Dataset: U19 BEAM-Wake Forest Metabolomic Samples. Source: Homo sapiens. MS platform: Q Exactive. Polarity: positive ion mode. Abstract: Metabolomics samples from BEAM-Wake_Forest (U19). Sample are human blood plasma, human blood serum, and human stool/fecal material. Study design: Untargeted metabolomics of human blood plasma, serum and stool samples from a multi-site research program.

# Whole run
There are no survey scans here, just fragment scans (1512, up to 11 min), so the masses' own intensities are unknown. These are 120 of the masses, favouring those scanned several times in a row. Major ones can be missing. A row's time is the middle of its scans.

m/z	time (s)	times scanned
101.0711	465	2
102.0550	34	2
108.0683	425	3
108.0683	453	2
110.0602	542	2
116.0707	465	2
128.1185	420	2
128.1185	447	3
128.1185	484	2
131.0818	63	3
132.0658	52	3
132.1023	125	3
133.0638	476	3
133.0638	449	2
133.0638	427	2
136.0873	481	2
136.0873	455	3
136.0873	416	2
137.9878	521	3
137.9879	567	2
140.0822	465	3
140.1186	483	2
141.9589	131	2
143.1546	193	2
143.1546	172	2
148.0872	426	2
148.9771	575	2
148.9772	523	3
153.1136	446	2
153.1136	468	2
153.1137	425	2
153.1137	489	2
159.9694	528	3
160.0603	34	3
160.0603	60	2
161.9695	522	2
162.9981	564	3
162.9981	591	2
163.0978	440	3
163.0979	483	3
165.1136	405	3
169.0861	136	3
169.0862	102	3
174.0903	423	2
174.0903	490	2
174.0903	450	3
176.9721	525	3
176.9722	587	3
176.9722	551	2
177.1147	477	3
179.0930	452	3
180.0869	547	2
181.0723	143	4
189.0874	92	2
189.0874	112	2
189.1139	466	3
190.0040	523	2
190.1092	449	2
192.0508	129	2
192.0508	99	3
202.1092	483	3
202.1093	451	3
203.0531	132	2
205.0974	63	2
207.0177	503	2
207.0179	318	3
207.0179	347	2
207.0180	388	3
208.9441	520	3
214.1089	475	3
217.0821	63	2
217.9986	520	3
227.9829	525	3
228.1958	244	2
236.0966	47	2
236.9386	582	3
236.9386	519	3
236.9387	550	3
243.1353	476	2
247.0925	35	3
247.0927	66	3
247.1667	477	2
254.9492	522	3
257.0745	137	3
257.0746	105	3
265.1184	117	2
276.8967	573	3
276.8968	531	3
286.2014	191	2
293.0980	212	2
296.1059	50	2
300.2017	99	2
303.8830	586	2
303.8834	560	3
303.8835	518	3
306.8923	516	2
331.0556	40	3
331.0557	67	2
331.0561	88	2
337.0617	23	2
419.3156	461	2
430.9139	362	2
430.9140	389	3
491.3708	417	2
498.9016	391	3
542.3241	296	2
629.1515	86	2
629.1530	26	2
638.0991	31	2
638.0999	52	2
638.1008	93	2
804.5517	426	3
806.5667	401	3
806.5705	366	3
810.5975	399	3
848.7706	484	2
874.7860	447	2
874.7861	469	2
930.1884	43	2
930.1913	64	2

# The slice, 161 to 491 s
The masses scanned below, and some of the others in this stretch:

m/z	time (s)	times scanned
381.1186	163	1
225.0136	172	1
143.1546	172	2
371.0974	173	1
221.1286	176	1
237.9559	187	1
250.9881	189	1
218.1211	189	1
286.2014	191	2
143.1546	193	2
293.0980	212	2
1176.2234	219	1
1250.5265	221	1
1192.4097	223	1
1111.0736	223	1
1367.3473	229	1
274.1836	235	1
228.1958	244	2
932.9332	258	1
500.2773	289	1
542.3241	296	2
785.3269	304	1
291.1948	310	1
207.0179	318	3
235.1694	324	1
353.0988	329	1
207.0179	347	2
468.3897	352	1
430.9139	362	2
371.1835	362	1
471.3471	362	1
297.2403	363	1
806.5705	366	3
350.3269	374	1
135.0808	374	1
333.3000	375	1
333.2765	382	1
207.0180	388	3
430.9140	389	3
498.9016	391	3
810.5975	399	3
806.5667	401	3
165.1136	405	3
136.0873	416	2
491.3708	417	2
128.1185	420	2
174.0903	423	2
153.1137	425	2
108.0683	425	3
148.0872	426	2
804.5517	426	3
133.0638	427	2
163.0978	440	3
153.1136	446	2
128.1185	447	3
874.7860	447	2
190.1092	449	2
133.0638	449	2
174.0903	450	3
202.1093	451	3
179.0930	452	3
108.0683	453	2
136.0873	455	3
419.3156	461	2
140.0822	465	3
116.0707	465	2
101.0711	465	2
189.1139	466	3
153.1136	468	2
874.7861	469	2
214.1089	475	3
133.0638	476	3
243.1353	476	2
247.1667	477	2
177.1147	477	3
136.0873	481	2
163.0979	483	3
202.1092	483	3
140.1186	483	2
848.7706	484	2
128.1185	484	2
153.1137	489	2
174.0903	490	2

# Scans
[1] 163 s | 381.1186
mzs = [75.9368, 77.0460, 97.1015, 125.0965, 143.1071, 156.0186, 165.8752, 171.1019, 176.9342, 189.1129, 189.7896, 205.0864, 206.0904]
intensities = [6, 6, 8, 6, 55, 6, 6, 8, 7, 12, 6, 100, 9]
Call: Ion formula probably C18H21O9+.
Annotated peaks:
97.1015 C7H13+
125.0965 C8H13O+
143.1071 C8H15O2+
171.1019 C9H15O3+
205.0864 C12H13O3+ (loss of C6H8O6)

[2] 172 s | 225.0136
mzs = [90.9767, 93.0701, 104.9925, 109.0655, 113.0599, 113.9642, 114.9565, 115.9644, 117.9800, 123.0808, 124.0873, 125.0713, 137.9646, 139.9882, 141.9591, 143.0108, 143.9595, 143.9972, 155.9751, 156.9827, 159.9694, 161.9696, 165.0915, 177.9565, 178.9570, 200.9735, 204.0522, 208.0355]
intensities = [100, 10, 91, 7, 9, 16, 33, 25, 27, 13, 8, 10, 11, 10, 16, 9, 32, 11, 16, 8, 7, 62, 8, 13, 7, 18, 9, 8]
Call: Likely inorganic or metal-containing ion.

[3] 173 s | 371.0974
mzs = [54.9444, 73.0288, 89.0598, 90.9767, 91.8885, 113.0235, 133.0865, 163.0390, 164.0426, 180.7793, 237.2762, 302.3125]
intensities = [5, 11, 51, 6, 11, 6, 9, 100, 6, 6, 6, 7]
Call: Ion formula probably C16H19O10+.
Annotated peaks:
73.0288 C3H5O2+
89.0598 C4H9O2+
113.0235 C5H5O3+
133.0865 C6H13O3+
163.0390 C9H7O3+

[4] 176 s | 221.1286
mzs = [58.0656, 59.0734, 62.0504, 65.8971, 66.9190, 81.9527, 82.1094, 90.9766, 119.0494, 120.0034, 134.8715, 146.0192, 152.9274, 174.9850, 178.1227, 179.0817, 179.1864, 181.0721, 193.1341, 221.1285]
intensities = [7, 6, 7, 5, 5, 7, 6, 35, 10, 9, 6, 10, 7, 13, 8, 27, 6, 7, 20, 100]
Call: Ion formula probably C12H17N2O2+. This scan alone may not settle the call.

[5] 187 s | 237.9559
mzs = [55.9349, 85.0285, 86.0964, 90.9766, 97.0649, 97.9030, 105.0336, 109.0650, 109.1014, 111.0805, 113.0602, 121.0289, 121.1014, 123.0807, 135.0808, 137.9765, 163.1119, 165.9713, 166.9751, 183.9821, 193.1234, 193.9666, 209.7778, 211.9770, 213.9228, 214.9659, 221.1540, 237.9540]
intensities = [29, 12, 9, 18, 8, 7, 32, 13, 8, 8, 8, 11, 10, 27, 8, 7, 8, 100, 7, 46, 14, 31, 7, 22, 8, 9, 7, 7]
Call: Likely inorganic or metal-containing ion.

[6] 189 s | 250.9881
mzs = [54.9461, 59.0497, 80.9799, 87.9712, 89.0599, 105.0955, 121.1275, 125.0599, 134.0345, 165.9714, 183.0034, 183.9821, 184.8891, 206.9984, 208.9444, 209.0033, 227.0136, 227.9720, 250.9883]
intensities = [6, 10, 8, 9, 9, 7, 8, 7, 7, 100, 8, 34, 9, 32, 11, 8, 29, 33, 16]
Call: Likely inorganic or metal-containing ion. This scan alone may not settle the call.

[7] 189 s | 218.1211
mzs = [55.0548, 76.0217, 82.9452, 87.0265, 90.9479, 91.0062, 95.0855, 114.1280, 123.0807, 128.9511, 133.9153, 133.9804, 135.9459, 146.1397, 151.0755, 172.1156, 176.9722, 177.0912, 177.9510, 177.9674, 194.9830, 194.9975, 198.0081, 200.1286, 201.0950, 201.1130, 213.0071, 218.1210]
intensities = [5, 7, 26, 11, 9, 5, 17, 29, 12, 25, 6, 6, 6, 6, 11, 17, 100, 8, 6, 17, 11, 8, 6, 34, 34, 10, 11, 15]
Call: Ion formula C10H20NO2S+; adduct and structure open. This scan alone may not settle the call. Some main peaks are unassigned, so the spectrum may be mixed.

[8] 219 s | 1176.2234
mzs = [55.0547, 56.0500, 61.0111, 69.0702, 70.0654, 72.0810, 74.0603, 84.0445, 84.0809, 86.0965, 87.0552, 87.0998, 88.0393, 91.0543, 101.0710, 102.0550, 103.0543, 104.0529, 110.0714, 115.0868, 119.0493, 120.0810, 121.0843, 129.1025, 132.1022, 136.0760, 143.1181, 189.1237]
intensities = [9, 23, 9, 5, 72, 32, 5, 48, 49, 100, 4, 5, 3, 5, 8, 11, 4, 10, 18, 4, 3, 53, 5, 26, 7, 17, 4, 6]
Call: Fragments with one fitting formula: 136.0760 C8H10NO+, 132.1022 C6H14NO2+, 129.1025 C6H13N2O+, 120.0810 C8H10N+, 110.0714 C5H8N3+, 102.0550 C4H8NO2+, 101.0710 C4H9N2O+, 86.0965 C5H12N+, 84.0809 C5H10N+, 84.0445 C4H6NO+, 72.0810 C4H10N+, 70.0654 C4H8N+, 56.0500 C3H6N+, 55.0547 C4H7+. Possible markers: 136.0760 (tyrosine immonium), 120.0810 (phenylalanine immonium), 110.0714 (histidine immonium).

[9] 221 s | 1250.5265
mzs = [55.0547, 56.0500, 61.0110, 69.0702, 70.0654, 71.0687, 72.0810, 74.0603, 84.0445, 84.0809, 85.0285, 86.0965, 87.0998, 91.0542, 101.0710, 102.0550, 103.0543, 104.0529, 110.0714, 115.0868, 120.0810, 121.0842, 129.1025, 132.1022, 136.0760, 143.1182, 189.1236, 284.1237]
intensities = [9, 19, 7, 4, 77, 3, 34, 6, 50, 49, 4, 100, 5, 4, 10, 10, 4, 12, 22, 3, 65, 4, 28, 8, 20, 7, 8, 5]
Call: Fragments with one fitting formula: 143.1182 C7H15N2O+, 136.0760 C8H10NO+, 132.1022 C6H14NO2+, 129.1025 C6H13N2O+, 120.0810 C8H10N+, 110.0714 C5H8N3+, 102.0550 C4H8NO2+, 101.0710 C4H9N2O+, 86.0965 C5H12N+, 84.0809 C5H10N+, 84.0445 C4H6NO+, 74.0603 C3H8NO+, 72.0810 C4H10N+, 70.0654 C4H8N+, 56.0500 C3H6N+, 55.0547 C4H7+. Possible markers: 136.0760 (tyrosine immonium), 120.0810 (phenylalanine immonium), 110.0714 (histidine immonium).

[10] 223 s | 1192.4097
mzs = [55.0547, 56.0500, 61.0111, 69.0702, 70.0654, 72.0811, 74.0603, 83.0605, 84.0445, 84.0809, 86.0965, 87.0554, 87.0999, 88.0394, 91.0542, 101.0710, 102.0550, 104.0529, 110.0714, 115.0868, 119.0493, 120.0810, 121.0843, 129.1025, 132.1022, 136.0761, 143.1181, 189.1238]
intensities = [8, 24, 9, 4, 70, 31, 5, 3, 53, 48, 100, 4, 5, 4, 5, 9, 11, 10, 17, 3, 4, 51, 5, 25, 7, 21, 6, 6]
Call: Fragments with one fitting formula: 143.1181 C7H15N2O+, 136.0761 C8H10NO+, 132.1022 C6H14NO2+, 129.1025 C6H13N2O+, 120.0810 C8H10N+, 110.0714 C5H8N3+, 102.0550 C4H8NO2+, 101.0710 C4H9N2O+, 86.0965 C5H12N+, 84.0809 C5H10N+, 84.0445 C4H6NO+, 72.0811 C4H10N+, 70.0654 C4H8N+, 56.0500 C3H6N+, 55.0547 C4H7+. Possible markers: 136.0761 (tyrosine immonium), 120.0810 (phenylalanine immonium), 110.0714 (histidine immonium).

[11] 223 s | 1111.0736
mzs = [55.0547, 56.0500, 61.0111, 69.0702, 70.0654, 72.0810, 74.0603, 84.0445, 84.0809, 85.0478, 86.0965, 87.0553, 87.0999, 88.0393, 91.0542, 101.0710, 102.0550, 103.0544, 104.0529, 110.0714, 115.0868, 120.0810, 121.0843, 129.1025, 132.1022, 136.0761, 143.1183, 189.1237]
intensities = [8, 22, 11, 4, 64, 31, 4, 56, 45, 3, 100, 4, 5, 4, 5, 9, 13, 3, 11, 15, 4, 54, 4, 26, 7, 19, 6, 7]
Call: Fragments with one fitting formula: 143.1183 C7H15N2O+, 136.0761 C8H10NO+, 132.1022 C6H14NO2+, 129.1025 C6H13N2O+, 120.0810 C8H10N+, 110.0714 C5H8N3+, 102.0550 C4H8NO2+, 101.0710 C4H9N2O+, 91.0542 C7H7+, 86.0965 C5H12N+, 84.0809 C5H10N+, 84.0445 C4H6NO+, 72.0810 C4H10N+, 70.0654 C4H8N+, 56.0500 C3H6N+, 55.0547 C4H7+. Possible markers: 136.0761 (tyrosine immonium), 120.0810 (phenylalanine immonium), 86.0965 (leucine or isoleucine immonium).

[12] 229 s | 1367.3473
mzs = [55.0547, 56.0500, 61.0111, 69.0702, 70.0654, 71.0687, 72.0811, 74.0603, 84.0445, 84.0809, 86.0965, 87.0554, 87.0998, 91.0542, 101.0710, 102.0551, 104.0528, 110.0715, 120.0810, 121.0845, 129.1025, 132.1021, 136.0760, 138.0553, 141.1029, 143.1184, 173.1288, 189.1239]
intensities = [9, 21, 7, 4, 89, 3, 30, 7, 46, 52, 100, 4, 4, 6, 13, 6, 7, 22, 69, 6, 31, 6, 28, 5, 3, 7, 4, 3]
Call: Fragments with one fitting formula: 143.1184 C7H15N2O+, 136.0760 C8H10NO+, 132.1021 C6H14NO2+, 129.1025 C6H13N2O+, 120.0810 C8H10N+, 110.0715 C5H8N3+, 102.0551 C4H8NO2+, 101.0710 C4H9N2O+, 91.0542 C7H7+, 86.0965 C5H12N+, 84.0809 C5H10N+, 84.0445 C4H6NO+, 74.0603 C3H8NO+, 72.0811 C4H10N+, 70.0654 C4H8N+, 56.0500 C3H6N+, 55.0547 C4H7+. Possible markers: 136.0760 (tyrosine immonium), 120.0810 (phenylalanine immonium), 110.0715 (histidine immonium).

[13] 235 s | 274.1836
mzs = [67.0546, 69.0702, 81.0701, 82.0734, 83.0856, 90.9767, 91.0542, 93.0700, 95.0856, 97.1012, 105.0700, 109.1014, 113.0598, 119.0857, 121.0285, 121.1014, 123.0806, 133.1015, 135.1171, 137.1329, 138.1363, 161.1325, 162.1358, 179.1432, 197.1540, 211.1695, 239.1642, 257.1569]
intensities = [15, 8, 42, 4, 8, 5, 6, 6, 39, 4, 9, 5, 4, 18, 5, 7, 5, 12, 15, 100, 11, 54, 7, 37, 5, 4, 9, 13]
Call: Ion formula C14H28NO2S+; adduct and structure open.
Annotated peaks:
67.0546 C5H7+
69.0702 C5H9+
81.0701 C6H9+ (loss of C8H19NO2S)
83.0856 C6H11+ (loss of C8H17NO2S)
91.0542 C7H7+
93.0700 C7H9+
95.0856 C7H11+ (loss of C7H17NO2S)
97.1012 C7H13+ (loss of C7H15NO2S)
105.0700 C8H9+
109.1014 C8H13+ (loss of C6H15NO2S)
113.0598 C6H9O2+ (loss of C8H19NS)
119.0857 C9H11+
121.1014 C9H13+
123.0806 C8H11O+
133.1015 C10H13+
135.1171 C10H15+
137.1329 C10H17+ (loss of C4H11NO2S)
161.1325 C12H17+
179.1432 C12H19O+
197.1540 C12H21O2+ (loss of C2H7NS)
211.1695 C13H23O2+ (loss of CH5NS)
257.1569 C14H25O2S+ (loss of NH3)

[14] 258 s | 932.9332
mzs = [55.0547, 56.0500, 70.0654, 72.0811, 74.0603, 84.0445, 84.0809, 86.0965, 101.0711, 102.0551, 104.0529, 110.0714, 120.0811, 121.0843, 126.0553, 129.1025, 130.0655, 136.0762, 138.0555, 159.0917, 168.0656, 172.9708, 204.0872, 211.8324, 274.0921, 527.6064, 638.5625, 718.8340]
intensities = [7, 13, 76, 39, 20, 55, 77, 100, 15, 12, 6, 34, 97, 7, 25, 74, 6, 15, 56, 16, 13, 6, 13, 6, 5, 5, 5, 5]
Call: Fragments with one fitting formula: 168.0656 C8H10NO3+, 159.0917 C10H11N2+, 138.0555 C7H8NO2+, 136.0762 C8H10NO+, 130.0655 C9H8N+, 129.1025 C6H13N2O+, 126.0553 C6H8NO2+, 120.0811 C8H10N+, 110.0714 C5H8N3+, 102.0551 C4H8NO2+, 101.0711 C4H9N2O+, 86.0965 C5H12N+, 84.0809 C5H10N+, 84.0445 C4H6NO+, 74.0603 C3H8NO+, 72.0811 C4H10N+, 70.0654 C4H8N+, 56.0500 C3H6N+, 55.0547 C4H7+. Possible markers: 159.0917 (tryptophan immonium), 136.0762 (tyrosine immonium), 120.0811 (phenylalanine immonium).

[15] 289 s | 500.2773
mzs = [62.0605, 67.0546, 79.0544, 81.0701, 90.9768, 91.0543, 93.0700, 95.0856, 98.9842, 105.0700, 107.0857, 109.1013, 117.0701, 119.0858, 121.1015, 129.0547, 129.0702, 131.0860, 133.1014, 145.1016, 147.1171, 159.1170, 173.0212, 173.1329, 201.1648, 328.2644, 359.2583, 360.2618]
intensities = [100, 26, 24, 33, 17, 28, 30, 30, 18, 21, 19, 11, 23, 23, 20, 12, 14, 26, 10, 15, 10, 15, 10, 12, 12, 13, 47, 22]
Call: Level 3: LPE 20:5 | C25H42NO7P | [M+H]+.
Annotated peaks:
62.0605 C2H8NO+
67.0546 C5H7+
79.0544 C6H7+
81.0701 C6H9+
91.0543 C7H7+
93.0700 C7H9+
95.0856 C7H11+
98.9842 H4O4P+
105.0700 C8H9+
107.0857 C8H11+
109.1013 C8H13+
117.0701 C9H9+
119.0858 C9H11+
121.1015 C9H13+
129.0547 C6H9O3+
129.0702 C10H9+
131.0860 C10H11+
133.1014 C10H13+
145.1016 C11H13+
147.1171 C11H15+
159.1170 C12H15+
173.0212 C3H10O6P+
173.1329 C13H17+
201.1648 C15H21+
328.2644 C22H34NO+ (loss of C3H9O6P)
359.2583 C23H35O3+ (loss of C2H8NO4P)

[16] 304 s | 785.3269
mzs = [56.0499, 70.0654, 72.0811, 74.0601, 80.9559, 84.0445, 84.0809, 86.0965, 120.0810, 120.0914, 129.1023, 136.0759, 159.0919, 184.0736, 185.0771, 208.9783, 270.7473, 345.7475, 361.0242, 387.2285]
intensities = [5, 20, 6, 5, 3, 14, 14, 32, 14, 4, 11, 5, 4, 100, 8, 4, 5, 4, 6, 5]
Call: Fragments with one fitting formula: 136.0759 C8H10NO+, 129.1023 C6H13N2O+, 120.0810 C8H10N+, 86.0965 C5H12N+, 84.0809 C5H10N+, 84.0445 C4H6NO+, 72.0811 C4H10N+, 70.0654 C4H8N+. Possible markers: 70.0654 (proline immonium).

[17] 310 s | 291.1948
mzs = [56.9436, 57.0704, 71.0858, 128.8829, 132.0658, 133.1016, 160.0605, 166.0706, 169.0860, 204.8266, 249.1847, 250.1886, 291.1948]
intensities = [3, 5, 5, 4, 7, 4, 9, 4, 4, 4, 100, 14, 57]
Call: Ion formula C18H27O3+; adduct and structure open.
Annotated peaks:
57.0704 C4H9+
71.0858 C5H11+
133.1016 C10H13+ (loss of C8H14O3)
249.1847 C16H25O2+ (loss of C2H2O)
291.1948 C18H27O3+ precursor

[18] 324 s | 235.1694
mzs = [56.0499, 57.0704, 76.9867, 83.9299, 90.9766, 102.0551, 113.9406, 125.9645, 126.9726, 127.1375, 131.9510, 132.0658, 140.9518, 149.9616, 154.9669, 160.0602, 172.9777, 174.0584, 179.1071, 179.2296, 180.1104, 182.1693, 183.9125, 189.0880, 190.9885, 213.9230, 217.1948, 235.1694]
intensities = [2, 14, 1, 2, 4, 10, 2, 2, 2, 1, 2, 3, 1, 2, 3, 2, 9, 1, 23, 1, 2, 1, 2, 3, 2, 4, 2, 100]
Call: Ion formula C15H23O2+; adduct and structure open.
Annotated peaks:
57.0704 C4H9+ (loss of C11H14O2)
179.1071 C11H15O2+ (loss of C4H8)
235.1694 C15H23O2+ precursor
Candidates for C15H22O2 [M+H]+, with the chance of each:
3,5-Ditert-butyl-4-hydroxybenzaldehyde, CC(C)(C)c1cc(C=O)cc(C(C)(C)C)c1O, p=28%
3,5-Di-tert-butylsalicylaldehyde, CC(C)(C)c1cc(C=O)c(O)c(C(C)(C)C)c1, p=18%
not listed, p=54%

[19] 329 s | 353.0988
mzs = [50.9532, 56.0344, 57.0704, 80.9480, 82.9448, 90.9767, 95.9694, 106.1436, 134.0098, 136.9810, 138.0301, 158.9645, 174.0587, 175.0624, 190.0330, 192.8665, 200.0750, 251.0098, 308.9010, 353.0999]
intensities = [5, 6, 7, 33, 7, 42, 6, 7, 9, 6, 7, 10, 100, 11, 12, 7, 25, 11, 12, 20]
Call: Fragments with one fitting formula: 138.0301 C5H4N3O2+, 57.0704 C4H9+.

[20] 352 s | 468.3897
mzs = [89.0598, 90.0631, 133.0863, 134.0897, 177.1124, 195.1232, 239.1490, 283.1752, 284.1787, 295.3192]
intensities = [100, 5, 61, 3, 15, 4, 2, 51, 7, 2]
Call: Ion C24H54NO7+, likely [M+NH4]+ of C24H50O7; structure open. Class: Organooxygen compounds.
Annotated peaks:
283.1752 C12H27O7+ (loss of C12H27N)
Candidates for C24H50O7 [M+NH4]+, with the chance of each:
Hexaethylene glycol monododecyl ether, CCCCCCCCCCCCOCCOCCOCCOCCOCCOCCO, p=15%
CCCCCCCCCCC(C)OCCOCCOCCOCCOCCOCCO (in silico), p=5%
CCCCCCCC(CCCC)OCCOCCOCCOCCOCCOCCO, p=4%
not listed, p=76%

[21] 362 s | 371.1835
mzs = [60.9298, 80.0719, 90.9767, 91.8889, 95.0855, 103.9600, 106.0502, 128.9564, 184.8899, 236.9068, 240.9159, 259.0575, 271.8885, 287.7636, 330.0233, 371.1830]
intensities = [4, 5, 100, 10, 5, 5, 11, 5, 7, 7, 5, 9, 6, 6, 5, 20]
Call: Ion formula C20H28NaO5+; adduct and structure open. Another ion of the same compound would help confirm this. Some main peaks are unassigned, so the spectrum may be mixed.

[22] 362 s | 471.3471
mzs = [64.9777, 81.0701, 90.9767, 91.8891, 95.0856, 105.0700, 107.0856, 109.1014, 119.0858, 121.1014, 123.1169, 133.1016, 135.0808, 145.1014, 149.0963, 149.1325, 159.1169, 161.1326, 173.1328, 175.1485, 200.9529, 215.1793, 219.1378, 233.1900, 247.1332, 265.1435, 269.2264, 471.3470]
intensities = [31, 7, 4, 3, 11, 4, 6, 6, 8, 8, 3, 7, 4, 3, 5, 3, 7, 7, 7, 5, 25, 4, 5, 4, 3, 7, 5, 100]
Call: Tentatively 11-Keto-beta-boswellic acid, CC1CCC2(C)CCC3(C)C(=CC(=O)C4C5(C)CCC(O)C(C)(C(=O)O)C5CCC43C)C2C1C (C30H46O4, [M+H]+). Class: Prenol lipids.
Annotated peaks:
81.0701 C6H9+
95.0856 C7H11+
105.0700 C8H9+
107.0856 C8H11+
109.1014 C8H13+
119.0858 C9H11+
121.1014 C9H13+
123.1169 C9H15+
133.1016 C10H13+
135.0808 C9H11O+
145.1014 C11H13+
149.0963 C10H13O+
149.1325 C11H17+
159.1169 C12H15+
161.1326 C12H17+
173.1328 C13H17+
175.1485 C13H19+
215.1793 C16H23+
219.1378 C14H19O2+
233.1900 C16H25O+
247.1332 C15H19O3+
265.1435 C15H21O4+
269.2264 C20H29+
471.3470 C30H47O4+ precursor
Candidates for C30H46O4 [M+H]+, with the chance of each:
11-Keto-beta-boswellic acid, CC1CCC2(C)CCC3(C)C(=CC(=O)C4C5(C)CCC(O)C(C)(C(=O)O)C5CCC43C)C2C1C, p=54%
CC1CCC2(C)CCC3(C)C(=CC(=O)C4C5(C)CCCC(C)(C(=O)OO)C5CCC43C)C2C1C, p=13%
CC1(C)CCC2(C)CCC3(C)C(=CC(=O)C4C5(C)CCC(O)C(C)(C(=O)O)C5CCC43C)C2C1, p=10%
CC1CCC2(C)CCC3(C)C(=CC(=O)C4C5(C)C(O)CCC(C)(C(=O)O)C5CCC43C)C2C1C, p=6%
CC1CCCC2(C)CCC3(C)C(=CC(=O)C4C5(C)CCC(O)C(C)(C(=O)O)C5CCC43C)C12C, p=6%
not listed, p=11%

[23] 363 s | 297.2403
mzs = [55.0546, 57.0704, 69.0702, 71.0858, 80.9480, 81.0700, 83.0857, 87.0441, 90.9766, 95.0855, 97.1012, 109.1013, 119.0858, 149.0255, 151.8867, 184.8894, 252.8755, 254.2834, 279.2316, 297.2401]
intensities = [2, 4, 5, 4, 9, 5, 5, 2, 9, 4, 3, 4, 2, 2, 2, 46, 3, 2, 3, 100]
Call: Ion formula C16H34NaO3+; adduct and structure open. Another ion of the same compound would help confirm this.

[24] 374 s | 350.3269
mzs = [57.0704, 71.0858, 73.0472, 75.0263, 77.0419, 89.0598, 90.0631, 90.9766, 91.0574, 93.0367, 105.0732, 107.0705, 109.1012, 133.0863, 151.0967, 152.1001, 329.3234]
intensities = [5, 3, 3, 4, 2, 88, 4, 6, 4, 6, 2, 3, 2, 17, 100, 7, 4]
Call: Ion C19H44NO4+, likely [M+NH4]+ of C19H40O4; structure open. Class: Organooxygen compounds.
Annotated peaks:
57.0704 C4H9+
151.0967 C6H15O4+ (loss of C13H29N)
Candidates for C19H40O4 [M+NH4]+, with the chance of each:
2-[2-(2-tridecoxyethoxy)ethoxy]ethanol, CCCCCCCCCCCCCOCCOCCOCCO, p=50%
2-[2-(2-tridecan-2-yloxyethoxy)ethoxy]ethanol, CCCCCCCCCCCC(C)OCCOCCOCCO, p=9%
not listed, p=41%

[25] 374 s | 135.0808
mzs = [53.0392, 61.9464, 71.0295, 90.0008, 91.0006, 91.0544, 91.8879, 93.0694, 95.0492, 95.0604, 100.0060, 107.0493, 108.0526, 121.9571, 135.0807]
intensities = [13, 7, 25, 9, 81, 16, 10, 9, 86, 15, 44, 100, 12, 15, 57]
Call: Ion formula C9H11O+; adduct and structure open.
Annotated peaks:
53.0392 C4H5+ (loss of C5H6O)
91.0544 C7H7+ (loss of C2H4O)
93.0694 C7H9+ (loss of C2H2O)
95.0492 C6H7O+ (loss of C3H4)
107.0493 C7H7O+ (loss of C2H4)
135.0807 C9H11O+ precursor

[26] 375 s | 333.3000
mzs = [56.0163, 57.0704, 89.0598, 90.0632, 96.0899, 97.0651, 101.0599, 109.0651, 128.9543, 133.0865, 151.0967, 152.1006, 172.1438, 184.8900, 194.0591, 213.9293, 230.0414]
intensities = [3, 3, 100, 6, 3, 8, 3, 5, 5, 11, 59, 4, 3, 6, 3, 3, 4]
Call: Comes out with scan 24, and the two masses fit one molecule, C19H40O4, as [M+NH4]+ there and [M+H]+ here. [M+H]+ of C19H40O4; a weak lead is 2-[2-(2-tridecoxyethoxy)ethoxy]ethanol, CCCCCCCCCCCCCOCCOCCOCCO or something close to it. Class: Organooxygen compounds.
Annotated peaks:
97.0651 C6H9O+
109.0651 C7H9O+
151.0967 C6H15O4+ (loss of C13H26)

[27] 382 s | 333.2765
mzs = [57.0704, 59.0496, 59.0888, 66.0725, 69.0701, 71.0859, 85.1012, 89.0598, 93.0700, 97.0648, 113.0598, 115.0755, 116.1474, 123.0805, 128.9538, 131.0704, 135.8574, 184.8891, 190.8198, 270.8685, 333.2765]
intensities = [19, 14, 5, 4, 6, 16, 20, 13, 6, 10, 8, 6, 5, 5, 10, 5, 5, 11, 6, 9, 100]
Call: Ion formula C20H38NaO2+; adduct and structure open. Another ion of the same compound would help confirm this.
Annotated peaks:
57.0704 C4H9+
59.0496 C3H7O+
69.0701 C5H9+
71.0859 C5H11+
85.1012 C6H13+
93.0700 C7H9+
97.0648 C6H9O+
113.0598 C6H9O2+
115.0755 C6H11O2+
123.0805 C8H11O+
333.2765 C20H38NaO2+ precursor

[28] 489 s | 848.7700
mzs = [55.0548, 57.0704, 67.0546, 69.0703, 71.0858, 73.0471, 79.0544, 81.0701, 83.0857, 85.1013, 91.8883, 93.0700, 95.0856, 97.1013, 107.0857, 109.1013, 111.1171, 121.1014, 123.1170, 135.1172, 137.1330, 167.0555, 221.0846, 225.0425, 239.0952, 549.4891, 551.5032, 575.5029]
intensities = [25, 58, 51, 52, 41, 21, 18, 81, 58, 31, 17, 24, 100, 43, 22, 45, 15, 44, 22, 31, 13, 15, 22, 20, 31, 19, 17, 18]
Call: Ion formula probably C53H102NO6+.
Annotated peaks:
55.0548 C4H7+
57.0704 C4H9+
67.0546 C5H7+
69.0703 C5H9+
71.0858 C5H11+
79.0544 C6H7+
81.0701 C6H9+
83.0857 C6H11+
85.1013 C6H13+
93.0700 C7H9+
95.0856 C7H11+
97.1013 C7H13+
107.0857 C8H11+
109.1013 C8H13+
111.1171 C8H15+
121.1014 C9H13+
123.1170 C9H15+
135.1172 C10H15+
137.1330 C10H17+
167.0555 C5H11O6+
549.4891 C35H65O4+
551.5032 C35H67O4+
575.5029 C37H67O4+

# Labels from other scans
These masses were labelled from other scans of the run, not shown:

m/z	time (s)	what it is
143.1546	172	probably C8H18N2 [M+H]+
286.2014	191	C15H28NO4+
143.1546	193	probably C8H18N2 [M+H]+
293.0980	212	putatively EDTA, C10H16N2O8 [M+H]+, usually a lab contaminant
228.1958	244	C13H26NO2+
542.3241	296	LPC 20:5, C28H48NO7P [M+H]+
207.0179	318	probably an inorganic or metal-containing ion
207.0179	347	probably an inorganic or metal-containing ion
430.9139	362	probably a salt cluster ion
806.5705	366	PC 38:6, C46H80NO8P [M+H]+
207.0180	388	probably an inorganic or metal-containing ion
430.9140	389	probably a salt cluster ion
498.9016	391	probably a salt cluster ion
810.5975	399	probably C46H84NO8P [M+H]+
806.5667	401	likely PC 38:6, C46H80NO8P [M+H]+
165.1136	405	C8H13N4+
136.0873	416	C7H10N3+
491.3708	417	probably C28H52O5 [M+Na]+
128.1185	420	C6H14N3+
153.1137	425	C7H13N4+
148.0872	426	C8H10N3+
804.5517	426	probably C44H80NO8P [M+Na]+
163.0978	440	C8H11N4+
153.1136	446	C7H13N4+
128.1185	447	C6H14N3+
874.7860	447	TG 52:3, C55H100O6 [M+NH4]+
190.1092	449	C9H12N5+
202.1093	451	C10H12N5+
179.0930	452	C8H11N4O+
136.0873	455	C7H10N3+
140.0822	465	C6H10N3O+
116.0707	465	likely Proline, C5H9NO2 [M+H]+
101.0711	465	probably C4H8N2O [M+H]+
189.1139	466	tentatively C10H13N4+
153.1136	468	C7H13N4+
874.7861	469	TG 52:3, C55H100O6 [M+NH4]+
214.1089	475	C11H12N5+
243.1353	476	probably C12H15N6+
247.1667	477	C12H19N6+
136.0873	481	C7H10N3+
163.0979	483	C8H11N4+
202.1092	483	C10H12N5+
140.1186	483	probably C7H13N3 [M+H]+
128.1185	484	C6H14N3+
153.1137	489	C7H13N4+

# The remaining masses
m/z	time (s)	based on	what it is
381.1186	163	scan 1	tentatively C18H21O9+
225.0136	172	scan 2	probably an inorganic or metal-containing ion
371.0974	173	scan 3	tentatively C16H19O10+
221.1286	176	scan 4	tentatively C12H17N2O2+
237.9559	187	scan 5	probably an inorganic or metal-containing ion
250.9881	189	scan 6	probably an inorganic or metal-containing ion
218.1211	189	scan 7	probably C10H20NO2S+ (the spectrum may be mixed)
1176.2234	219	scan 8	unassigned
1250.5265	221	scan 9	unassigned
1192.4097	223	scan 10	unassigned
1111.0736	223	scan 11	unassigned
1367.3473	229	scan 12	unassigned
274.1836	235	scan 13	C14H28NO2S+
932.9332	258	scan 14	unassigned
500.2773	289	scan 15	LPE 20:5, C25H42NO7P [M+H]+
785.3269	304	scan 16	unassigned
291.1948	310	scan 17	C18H27O3+
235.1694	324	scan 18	C15H23O2+
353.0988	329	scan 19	unassigned
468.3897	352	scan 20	probably C24H50O7 [M+NH4]+, in a PEG-type series, so probably a contaminant
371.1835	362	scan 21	probably C20H28NaO5+ (the spectrum may be mixed)
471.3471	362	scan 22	tentatively 11-Keto-beta-boswellic acid, C30H46O4 [M+H]+
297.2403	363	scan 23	probably C16H34NaO3+
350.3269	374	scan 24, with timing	probably [M+NH4]+ of the molecule that gives 333.3000 (tentatively 2-[2-(2-tridecoxyethoxy)ethoxy]ethanol or an isomer), usually a lab contaminant
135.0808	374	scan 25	C9H11O+
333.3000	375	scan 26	tentatively 2-[2-(2-tridecoxyethoxy)ethoxy]ethanol or an isomer, C19H40O4 [M+H]+, usually a lab contaminant
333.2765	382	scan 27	probably C20H38NaO2+
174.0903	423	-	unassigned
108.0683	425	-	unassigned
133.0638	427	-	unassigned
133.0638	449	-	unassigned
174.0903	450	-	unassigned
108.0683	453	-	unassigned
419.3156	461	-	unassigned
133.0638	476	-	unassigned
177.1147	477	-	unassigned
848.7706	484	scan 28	tentatively C53H102NO6+
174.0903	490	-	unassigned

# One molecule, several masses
- At 375 s, 2 masses probably come from one molecule, tentatively 2-[2-(2-tridecoxyethoxy)ethoxy]ethanol or an isomer (C19H40O4), usually a lab contaminant: 333.3000 [M+H]+ and 350.3269 [M+NH4]+.